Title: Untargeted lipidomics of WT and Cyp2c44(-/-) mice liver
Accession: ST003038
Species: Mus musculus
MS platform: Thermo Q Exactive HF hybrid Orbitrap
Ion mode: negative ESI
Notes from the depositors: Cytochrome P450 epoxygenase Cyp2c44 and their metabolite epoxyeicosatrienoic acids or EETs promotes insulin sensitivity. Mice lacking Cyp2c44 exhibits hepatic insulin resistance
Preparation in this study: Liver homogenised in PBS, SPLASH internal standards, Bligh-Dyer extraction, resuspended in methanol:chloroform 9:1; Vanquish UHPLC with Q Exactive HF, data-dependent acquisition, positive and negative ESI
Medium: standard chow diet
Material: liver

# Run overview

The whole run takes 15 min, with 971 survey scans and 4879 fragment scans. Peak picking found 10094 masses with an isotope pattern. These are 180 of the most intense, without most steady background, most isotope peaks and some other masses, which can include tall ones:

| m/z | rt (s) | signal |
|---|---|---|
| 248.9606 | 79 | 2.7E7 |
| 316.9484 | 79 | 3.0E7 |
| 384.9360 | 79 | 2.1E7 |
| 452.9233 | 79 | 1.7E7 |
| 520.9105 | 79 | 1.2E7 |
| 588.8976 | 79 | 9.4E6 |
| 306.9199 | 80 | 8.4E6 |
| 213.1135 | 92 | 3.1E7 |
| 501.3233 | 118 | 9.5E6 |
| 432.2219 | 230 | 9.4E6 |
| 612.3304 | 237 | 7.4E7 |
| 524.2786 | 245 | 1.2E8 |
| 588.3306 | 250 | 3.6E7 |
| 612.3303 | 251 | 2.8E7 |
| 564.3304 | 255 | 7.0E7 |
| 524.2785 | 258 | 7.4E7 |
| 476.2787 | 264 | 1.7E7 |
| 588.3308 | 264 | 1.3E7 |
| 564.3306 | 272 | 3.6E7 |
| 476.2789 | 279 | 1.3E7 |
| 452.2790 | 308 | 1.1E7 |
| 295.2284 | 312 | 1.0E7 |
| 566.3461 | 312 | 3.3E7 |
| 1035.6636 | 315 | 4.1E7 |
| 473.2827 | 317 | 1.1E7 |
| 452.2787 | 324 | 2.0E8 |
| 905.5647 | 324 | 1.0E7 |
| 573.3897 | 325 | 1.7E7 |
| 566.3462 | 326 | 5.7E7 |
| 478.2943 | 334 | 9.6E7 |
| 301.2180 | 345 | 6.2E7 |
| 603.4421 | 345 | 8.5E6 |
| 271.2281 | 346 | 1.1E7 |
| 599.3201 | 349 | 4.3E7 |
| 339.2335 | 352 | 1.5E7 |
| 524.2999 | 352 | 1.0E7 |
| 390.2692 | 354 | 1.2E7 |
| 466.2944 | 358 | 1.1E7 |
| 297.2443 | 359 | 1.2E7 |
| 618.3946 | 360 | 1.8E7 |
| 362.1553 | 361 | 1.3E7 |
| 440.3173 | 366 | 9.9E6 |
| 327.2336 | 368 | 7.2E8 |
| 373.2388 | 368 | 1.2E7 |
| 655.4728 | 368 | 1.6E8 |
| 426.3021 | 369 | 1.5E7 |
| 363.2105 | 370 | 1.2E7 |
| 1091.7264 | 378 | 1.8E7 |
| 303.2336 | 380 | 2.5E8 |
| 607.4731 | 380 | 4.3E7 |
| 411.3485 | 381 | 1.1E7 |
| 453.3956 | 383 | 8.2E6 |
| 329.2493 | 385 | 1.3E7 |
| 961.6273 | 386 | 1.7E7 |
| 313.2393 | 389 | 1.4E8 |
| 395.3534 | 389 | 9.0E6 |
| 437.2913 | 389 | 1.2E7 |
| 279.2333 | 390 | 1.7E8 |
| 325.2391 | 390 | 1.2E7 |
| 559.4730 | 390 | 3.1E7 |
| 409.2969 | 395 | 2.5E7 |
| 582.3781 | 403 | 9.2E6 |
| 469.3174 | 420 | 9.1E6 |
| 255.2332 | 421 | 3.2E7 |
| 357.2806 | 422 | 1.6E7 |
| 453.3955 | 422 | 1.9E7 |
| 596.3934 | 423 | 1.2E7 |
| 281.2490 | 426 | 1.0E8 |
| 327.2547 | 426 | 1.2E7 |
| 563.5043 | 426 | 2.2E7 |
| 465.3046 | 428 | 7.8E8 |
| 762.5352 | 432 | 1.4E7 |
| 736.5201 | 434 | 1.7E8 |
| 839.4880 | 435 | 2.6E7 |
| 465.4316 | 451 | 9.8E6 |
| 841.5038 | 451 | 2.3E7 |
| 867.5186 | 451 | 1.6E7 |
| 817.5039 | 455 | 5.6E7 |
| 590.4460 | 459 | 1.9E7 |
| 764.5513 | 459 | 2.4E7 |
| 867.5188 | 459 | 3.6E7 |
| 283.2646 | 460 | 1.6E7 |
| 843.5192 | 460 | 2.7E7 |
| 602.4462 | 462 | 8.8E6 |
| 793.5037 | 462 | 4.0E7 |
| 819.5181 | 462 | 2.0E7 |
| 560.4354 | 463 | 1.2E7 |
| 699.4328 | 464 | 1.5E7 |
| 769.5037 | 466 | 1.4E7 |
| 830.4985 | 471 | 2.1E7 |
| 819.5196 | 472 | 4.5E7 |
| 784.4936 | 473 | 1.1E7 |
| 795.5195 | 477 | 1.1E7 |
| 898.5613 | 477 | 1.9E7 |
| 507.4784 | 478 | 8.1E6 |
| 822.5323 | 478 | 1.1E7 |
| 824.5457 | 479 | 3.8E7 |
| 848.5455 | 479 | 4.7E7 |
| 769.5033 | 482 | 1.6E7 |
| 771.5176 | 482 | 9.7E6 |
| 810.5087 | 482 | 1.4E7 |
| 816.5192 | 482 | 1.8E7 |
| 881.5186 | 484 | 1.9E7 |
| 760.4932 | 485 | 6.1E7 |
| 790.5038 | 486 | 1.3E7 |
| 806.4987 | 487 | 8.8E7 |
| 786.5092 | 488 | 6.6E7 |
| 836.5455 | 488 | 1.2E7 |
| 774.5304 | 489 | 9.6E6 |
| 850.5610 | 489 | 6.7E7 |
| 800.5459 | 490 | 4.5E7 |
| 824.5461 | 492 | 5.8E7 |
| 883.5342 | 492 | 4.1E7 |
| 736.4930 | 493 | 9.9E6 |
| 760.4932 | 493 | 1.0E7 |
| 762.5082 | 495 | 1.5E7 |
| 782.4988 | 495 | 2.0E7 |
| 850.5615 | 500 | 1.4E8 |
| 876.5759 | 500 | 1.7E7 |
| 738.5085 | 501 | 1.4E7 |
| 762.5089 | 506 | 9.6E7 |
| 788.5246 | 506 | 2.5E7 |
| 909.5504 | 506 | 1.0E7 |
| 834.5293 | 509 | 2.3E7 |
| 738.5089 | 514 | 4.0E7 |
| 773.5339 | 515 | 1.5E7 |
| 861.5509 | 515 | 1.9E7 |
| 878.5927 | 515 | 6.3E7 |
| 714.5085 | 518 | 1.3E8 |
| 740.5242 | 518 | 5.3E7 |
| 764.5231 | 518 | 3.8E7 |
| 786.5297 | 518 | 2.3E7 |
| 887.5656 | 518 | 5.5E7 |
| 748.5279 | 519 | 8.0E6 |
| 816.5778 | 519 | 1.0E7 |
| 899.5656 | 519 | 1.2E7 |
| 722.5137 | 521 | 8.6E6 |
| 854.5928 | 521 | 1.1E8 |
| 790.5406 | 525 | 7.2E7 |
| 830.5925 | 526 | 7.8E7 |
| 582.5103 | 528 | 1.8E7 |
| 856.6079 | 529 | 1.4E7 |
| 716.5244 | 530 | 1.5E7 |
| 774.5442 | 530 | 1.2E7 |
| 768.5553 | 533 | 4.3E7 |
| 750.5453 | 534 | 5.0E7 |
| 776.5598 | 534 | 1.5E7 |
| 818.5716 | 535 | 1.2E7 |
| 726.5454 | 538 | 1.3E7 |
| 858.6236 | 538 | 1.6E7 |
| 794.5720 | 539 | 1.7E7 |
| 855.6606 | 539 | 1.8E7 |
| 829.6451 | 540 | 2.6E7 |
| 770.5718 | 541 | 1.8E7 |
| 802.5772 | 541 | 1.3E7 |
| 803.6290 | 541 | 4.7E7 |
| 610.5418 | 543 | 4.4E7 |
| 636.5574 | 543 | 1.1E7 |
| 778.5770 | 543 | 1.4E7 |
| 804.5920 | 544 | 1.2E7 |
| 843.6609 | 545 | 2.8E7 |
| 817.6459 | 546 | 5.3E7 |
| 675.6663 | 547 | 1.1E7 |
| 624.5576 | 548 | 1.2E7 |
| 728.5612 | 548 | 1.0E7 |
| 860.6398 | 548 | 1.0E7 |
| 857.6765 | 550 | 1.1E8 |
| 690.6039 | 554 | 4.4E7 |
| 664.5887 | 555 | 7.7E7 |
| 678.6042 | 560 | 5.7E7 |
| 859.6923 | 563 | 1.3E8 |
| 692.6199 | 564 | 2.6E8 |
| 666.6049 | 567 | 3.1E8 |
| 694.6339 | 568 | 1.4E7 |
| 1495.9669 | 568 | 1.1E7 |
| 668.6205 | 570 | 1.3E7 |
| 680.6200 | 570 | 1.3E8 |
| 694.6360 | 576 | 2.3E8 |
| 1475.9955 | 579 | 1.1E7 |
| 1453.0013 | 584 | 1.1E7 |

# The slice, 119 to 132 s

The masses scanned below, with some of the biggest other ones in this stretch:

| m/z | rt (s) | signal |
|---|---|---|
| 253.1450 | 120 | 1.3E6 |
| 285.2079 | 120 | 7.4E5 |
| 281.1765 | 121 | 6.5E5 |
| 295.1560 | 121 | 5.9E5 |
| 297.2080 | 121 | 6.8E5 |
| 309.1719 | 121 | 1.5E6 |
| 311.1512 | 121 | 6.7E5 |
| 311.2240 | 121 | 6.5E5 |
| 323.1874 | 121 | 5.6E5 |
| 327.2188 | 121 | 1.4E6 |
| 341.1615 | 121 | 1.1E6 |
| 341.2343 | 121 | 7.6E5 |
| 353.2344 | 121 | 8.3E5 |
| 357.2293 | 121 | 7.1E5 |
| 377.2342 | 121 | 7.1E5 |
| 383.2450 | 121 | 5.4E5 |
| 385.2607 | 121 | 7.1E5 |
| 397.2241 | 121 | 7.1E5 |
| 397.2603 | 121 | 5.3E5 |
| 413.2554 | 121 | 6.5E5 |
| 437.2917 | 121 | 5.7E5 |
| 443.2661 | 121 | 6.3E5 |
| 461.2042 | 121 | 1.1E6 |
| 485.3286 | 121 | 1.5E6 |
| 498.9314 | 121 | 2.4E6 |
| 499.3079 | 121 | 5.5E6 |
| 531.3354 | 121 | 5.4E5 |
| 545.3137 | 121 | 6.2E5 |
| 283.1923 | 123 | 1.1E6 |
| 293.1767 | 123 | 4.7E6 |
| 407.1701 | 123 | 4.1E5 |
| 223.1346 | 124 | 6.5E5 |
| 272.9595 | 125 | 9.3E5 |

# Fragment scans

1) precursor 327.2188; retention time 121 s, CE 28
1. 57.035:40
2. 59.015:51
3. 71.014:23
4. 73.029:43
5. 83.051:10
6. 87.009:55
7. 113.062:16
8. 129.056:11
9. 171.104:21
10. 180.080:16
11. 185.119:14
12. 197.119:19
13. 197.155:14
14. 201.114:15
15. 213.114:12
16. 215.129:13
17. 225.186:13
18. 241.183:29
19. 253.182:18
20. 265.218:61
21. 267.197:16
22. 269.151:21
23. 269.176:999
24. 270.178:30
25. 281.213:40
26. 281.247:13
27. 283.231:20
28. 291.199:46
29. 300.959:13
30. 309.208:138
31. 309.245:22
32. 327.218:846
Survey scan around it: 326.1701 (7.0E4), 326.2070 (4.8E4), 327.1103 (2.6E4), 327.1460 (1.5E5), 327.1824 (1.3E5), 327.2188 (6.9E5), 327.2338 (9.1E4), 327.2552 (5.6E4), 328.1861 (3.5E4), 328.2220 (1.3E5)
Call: Mass differences fit H2O to 309.208. Ion C18H31O5-, likely [M-H]- of C18H32O5; structure open. Confidence 0.76.

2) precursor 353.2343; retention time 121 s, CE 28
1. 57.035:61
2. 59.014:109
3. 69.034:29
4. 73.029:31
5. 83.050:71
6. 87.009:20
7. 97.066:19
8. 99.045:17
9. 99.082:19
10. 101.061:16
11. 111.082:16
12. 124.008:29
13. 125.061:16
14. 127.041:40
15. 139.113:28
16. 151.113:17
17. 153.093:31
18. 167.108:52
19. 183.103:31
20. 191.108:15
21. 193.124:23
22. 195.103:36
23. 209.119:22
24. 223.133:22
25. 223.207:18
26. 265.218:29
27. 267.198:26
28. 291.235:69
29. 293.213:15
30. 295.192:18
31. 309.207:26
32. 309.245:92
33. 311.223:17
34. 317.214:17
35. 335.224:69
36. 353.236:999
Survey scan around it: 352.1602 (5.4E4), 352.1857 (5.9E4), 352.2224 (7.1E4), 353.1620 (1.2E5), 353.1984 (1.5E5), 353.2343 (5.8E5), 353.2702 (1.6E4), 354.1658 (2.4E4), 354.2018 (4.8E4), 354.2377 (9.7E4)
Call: The ion is C20H33O5-. Confidence 0.95.

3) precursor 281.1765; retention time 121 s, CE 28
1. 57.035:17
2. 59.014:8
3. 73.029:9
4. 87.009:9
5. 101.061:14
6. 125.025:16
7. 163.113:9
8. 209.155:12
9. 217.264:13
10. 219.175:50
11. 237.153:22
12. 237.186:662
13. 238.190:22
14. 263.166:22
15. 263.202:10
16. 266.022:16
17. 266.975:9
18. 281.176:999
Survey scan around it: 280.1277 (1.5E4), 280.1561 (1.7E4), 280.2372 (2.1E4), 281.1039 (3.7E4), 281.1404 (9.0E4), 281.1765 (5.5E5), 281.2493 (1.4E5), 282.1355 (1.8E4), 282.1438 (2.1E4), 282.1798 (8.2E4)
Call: Ion C16H25O4-, likely [M-H]- of C16H26O4; structure open. Confidence 0.96.

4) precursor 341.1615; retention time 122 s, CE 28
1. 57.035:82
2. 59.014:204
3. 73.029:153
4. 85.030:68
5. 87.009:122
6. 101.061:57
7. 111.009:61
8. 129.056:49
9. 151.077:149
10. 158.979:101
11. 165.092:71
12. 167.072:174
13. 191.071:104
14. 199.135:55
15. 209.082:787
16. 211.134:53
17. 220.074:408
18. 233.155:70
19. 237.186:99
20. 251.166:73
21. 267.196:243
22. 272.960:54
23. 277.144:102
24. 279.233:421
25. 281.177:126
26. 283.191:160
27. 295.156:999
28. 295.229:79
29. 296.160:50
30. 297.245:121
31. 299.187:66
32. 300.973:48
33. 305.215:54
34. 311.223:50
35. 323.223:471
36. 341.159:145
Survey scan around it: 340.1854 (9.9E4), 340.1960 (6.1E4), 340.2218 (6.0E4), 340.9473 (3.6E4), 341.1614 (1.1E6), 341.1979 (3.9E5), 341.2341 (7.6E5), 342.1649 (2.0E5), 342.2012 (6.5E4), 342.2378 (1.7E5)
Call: The ion is C17H25O7-. Confidence 0.98.

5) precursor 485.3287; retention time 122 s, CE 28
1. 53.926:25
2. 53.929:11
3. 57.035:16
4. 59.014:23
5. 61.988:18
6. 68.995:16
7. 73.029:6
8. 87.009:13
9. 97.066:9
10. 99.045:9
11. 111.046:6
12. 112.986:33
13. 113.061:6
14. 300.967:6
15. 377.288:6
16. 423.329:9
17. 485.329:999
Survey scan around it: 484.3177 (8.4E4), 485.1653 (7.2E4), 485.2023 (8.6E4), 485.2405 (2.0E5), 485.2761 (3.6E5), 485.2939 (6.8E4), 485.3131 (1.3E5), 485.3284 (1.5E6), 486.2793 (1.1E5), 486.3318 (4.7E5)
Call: Fragments with one fitting formula: 99.045 C5H7O2-, 97.066 C6H9O-, 87.009 C3H3O3-, 59.014 C2H3O2-, 57.035 C3H5O-. No formula scored well. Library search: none.

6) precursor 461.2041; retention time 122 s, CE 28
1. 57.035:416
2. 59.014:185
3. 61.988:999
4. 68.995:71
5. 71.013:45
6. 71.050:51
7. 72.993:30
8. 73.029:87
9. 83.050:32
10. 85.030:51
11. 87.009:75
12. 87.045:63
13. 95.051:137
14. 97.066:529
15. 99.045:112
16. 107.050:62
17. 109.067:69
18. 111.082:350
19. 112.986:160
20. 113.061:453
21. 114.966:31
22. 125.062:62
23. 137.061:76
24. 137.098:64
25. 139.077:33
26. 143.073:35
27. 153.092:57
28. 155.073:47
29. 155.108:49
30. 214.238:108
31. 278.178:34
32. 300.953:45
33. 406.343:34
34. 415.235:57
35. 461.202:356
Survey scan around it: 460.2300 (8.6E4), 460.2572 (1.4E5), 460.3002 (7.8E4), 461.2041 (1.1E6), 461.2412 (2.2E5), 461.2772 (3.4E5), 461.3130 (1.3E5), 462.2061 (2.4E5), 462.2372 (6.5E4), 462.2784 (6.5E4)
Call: Best ion formula, uncertain: C21H33O11-. Confidence 0.71.

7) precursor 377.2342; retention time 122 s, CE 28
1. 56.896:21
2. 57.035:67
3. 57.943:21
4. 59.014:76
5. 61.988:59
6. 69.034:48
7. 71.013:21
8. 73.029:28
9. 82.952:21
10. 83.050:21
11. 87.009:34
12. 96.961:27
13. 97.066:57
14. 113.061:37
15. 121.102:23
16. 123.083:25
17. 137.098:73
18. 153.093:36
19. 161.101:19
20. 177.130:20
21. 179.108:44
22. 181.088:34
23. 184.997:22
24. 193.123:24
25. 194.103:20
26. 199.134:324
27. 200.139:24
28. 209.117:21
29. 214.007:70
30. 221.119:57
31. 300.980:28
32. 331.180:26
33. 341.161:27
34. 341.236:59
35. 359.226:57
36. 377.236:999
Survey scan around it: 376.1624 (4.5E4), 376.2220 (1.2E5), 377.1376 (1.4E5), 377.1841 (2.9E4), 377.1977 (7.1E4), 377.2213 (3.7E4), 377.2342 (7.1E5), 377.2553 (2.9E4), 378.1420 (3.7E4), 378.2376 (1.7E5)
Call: The ion is C22H33O5-. Confidence 0.98.

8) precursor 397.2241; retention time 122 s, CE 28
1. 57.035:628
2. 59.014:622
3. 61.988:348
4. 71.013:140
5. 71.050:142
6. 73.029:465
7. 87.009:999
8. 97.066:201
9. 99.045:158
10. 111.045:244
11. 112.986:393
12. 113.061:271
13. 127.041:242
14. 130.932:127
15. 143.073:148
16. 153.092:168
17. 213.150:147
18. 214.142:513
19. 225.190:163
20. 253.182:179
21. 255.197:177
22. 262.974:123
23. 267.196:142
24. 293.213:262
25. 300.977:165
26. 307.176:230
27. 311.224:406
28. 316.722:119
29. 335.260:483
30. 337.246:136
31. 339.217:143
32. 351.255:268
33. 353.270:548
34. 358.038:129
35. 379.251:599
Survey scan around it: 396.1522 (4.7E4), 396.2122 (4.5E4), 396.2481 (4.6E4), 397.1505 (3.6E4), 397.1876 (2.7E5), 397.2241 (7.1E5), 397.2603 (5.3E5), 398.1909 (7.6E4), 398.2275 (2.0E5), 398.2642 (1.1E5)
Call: Mass differences fit C3H2O3 to 311.224. Best ion formula, uncertain: C21H33O7-. Confidence 0.76. The spectrum may be mixed.

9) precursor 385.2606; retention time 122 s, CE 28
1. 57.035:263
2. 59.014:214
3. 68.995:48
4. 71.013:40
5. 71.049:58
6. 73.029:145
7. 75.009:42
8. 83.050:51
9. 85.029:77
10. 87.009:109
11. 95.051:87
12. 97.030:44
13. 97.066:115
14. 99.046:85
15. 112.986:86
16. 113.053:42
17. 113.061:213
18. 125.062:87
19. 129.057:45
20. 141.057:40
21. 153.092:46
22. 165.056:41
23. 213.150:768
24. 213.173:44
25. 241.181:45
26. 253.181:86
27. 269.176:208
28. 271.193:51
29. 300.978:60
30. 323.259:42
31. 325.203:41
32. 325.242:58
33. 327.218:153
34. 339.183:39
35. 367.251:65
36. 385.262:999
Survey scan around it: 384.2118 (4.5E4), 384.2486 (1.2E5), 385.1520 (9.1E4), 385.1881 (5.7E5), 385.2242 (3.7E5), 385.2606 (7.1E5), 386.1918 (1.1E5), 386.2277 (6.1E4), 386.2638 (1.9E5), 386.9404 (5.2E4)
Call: Ion C21H37O6-, likely [M-H]- of C21H38O6; structure open. Confidence 0.70. The spectrum may be mixed.
Chance of each structure for C21H38O6 [M-H]-:
- 6-deoxyerythronolide B, CCC1OC(=O)C(C)C(O)C(C)C(O)C(C)CC(C)C(=O)C(C)C(O)C1C: 0.18
- CCCC1OC(=O)C(C)C(O)C(C)C(O)C(C)CCC(=O)C(C)C(O)C1C: 0.04
- other: 0.78

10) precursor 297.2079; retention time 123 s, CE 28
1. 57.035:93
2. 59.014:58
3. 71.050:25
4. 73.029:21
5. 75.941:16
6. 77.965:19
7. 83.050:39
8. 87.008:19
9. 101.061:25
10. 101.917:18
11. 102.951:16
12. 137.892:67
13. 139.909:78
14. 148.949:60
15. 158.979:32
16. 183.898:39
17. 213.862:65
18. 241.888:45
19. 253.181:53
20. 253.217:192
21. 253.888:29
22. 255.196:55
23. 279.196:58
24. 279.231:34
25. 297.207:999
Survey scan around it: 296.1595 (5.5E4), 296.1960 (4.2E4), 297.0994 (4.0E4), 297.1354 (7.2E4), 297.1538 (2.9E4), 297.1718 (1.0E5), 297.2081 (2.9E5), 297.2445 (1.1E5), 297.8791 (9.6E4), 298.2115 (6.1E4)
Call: Best ion formula, uncertain: C17H29O4-. The spectrum may be mixed.

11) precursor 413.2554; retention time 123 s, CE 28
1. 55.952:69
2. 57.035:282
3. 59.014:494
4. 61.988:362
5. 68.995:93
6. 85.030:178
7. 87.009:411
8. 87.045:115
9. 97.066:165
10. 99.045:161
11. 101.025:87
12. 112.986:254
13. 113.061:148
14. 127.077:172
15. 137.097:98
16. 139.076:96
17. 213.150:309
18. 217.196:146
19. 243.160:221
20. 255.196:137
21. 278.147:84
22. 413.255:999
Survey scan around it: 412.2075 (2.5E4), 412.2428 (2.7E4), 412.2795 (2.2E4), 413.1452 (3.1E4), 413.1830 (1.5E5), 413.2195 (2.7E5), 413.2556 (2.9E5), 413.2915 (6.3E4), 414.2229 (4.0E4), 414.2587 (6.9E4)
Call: Best ion formula, uncertain: C22H37O7-. Another ion of the same compound would help confirm this. Confidence 0.68. The spectrum may be mixed.

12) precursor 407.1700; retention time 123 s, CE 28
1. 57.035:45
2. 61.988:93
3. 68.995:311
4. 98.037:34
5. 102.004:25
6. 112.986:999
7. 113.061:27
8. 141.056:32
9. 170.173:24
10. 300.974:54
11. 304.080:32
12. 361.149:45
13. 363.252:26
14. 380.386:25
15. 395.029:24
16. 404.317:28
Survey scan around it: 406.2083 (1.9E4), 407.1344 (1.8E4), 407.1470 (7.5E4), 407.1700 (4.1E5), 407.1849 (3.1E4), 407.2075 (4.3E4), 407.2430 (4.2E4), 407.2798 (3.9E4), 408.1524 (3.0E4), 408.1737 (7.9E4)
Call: [M+CF3COO]- of C17H26O4; best candidate, uncertain: CC(C)(C)C1=CC(O)(CCC(=O)O)C=C(C(C)(C)C)C1=O. Another ion of the same compound would help confirm this. Confidence 0.61.

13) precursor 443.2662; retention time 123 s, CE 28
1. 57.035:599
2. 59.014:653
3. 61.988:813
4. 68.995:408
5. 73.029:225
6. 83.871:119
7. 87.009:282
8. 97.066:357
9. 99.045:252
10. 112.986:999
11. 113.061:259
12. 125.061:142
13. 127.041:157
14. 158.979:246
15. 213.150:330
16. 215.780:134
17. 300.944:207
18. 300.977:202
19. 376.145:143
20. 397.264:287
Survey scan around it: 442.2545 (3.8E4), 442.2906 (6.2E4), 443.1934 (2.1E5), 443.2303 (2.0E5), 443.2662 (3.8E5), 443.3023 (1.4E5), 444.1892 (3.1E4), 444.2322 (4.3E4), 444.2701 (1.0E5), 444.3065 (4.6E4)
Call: Best ion formula, uncertain: C23H39O8-. Another ion of the same compound would help confirm this. The spectrum may be mixed.

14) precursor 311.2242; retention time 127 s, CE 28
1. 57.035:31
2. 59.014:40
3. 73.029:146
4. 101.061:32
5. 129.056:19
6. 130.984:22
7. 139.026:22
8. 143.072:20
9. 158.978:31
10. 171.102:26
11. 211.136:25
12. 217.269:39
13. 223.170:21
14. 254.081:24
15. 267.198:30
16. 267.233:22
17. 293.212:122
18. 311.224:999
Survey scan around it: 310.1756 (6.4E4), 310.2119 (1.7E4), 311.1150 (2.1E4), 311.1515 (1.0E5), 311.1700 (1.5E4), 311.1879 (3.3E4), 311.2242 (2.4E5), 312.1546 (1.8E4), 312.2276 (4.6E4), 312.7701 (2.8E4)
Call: Best ion formula, uncertain: C18H31O4-. Confidence 0.80.

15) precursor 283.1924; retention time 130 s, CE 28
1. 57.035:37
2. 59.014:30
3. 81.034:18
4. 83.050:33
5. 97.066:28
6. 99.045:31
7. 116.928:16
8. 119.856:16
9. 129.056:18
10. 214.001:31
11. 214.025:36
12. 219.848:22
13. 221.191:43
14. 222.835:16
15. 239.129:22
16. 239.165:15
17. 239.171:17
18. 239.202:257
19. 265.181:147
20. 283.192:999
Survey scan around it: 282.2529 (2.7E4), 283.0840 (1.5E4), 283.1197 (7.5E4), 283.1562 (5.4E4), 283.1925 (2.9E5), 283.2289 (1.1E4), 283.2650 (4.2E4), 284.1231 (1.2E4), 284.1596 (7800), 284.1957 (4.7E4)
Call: The ion is C16H27O4-. Confidence 1.00.

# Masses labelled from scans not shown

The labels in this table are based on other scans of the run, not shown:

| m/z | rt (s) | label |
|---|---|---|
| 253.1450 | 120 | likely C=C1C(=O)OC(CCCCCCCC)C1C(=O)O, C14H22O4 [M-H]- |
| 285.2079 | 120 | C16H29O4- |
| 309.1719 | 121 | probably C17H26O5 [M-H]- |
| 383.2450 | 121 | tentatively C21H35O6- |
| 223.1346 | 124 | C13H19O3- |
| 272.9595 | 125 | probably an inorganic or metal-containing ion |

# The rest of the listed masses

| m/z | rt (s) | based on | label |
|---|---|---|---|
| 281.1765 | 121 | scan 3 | probably C16H26O4 [M-H]- |
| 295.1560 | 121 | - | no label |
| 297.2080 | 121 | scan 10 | tentatively C17H29O4- (the spectrum may be mixed) |
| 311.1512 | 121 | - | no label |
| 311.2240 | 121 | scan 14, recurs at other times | tentatively C18H31O4- (perhaps background, or a peak's tail) |
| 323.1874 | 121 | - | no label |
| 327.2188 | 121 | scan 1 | probably C18H32O5 [M-H]- |
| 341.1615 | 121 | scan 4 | C17H25O7- |
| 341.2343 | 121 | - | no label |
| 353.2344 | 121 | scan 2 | C20H33O5- |
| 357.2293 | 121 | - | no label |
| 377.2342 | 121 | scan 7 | C22H33O5- |
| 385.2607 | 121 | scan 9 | probably C21H38O6 [M-H]- (the spectrum may be mixed) |
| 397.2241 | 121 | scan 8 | tentatively C21H33O7- (the spectrum may be mixed) |
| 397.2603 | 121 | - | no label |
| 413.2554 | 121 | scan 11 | tentatively C22H37O7- (the spectrum may be mixed) |
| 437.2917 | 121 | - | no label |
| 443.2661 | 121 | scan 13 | tentatively C23H39O8- (the spectrum may be mixed) |
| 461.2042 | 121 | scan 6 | tentatively C21H33O11- |
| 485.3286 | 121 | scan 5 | no label |
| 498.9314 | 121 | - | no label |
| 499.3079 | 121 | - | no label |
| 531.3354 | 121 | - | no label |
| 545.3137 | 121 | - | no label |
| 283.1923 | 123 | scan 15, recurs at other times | C16H27O4- (perhaps background, or a peak's tail) |
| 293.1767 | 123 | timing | probably [M-H]- of the molecule that gives 407.1701 (tentatively CC(C)(C)C1=CC(O)(CCC(=O)O)C=C(C(C)(C)C)C1=O), usually a lab contaminant |
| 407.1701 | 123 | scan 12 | tentatively CC(C)(C)C1=CC(O)(CCC(=O)O)C=C(C(C)(C)C)C1=O, C17H26O4 [M+CF3COO]-, usually a lab contaminant |

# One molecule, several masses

- At 123 s, 2 masses probably come from one molecule, tentatively CC(C)(C)C1=CC(O)(CCC(=O)O)C=C(C(C)(C)C)C1=O (C17H26O4), usually a lab contaminant: 407.1701 [M+CF3COO]- and 293.1767 [M-H]-.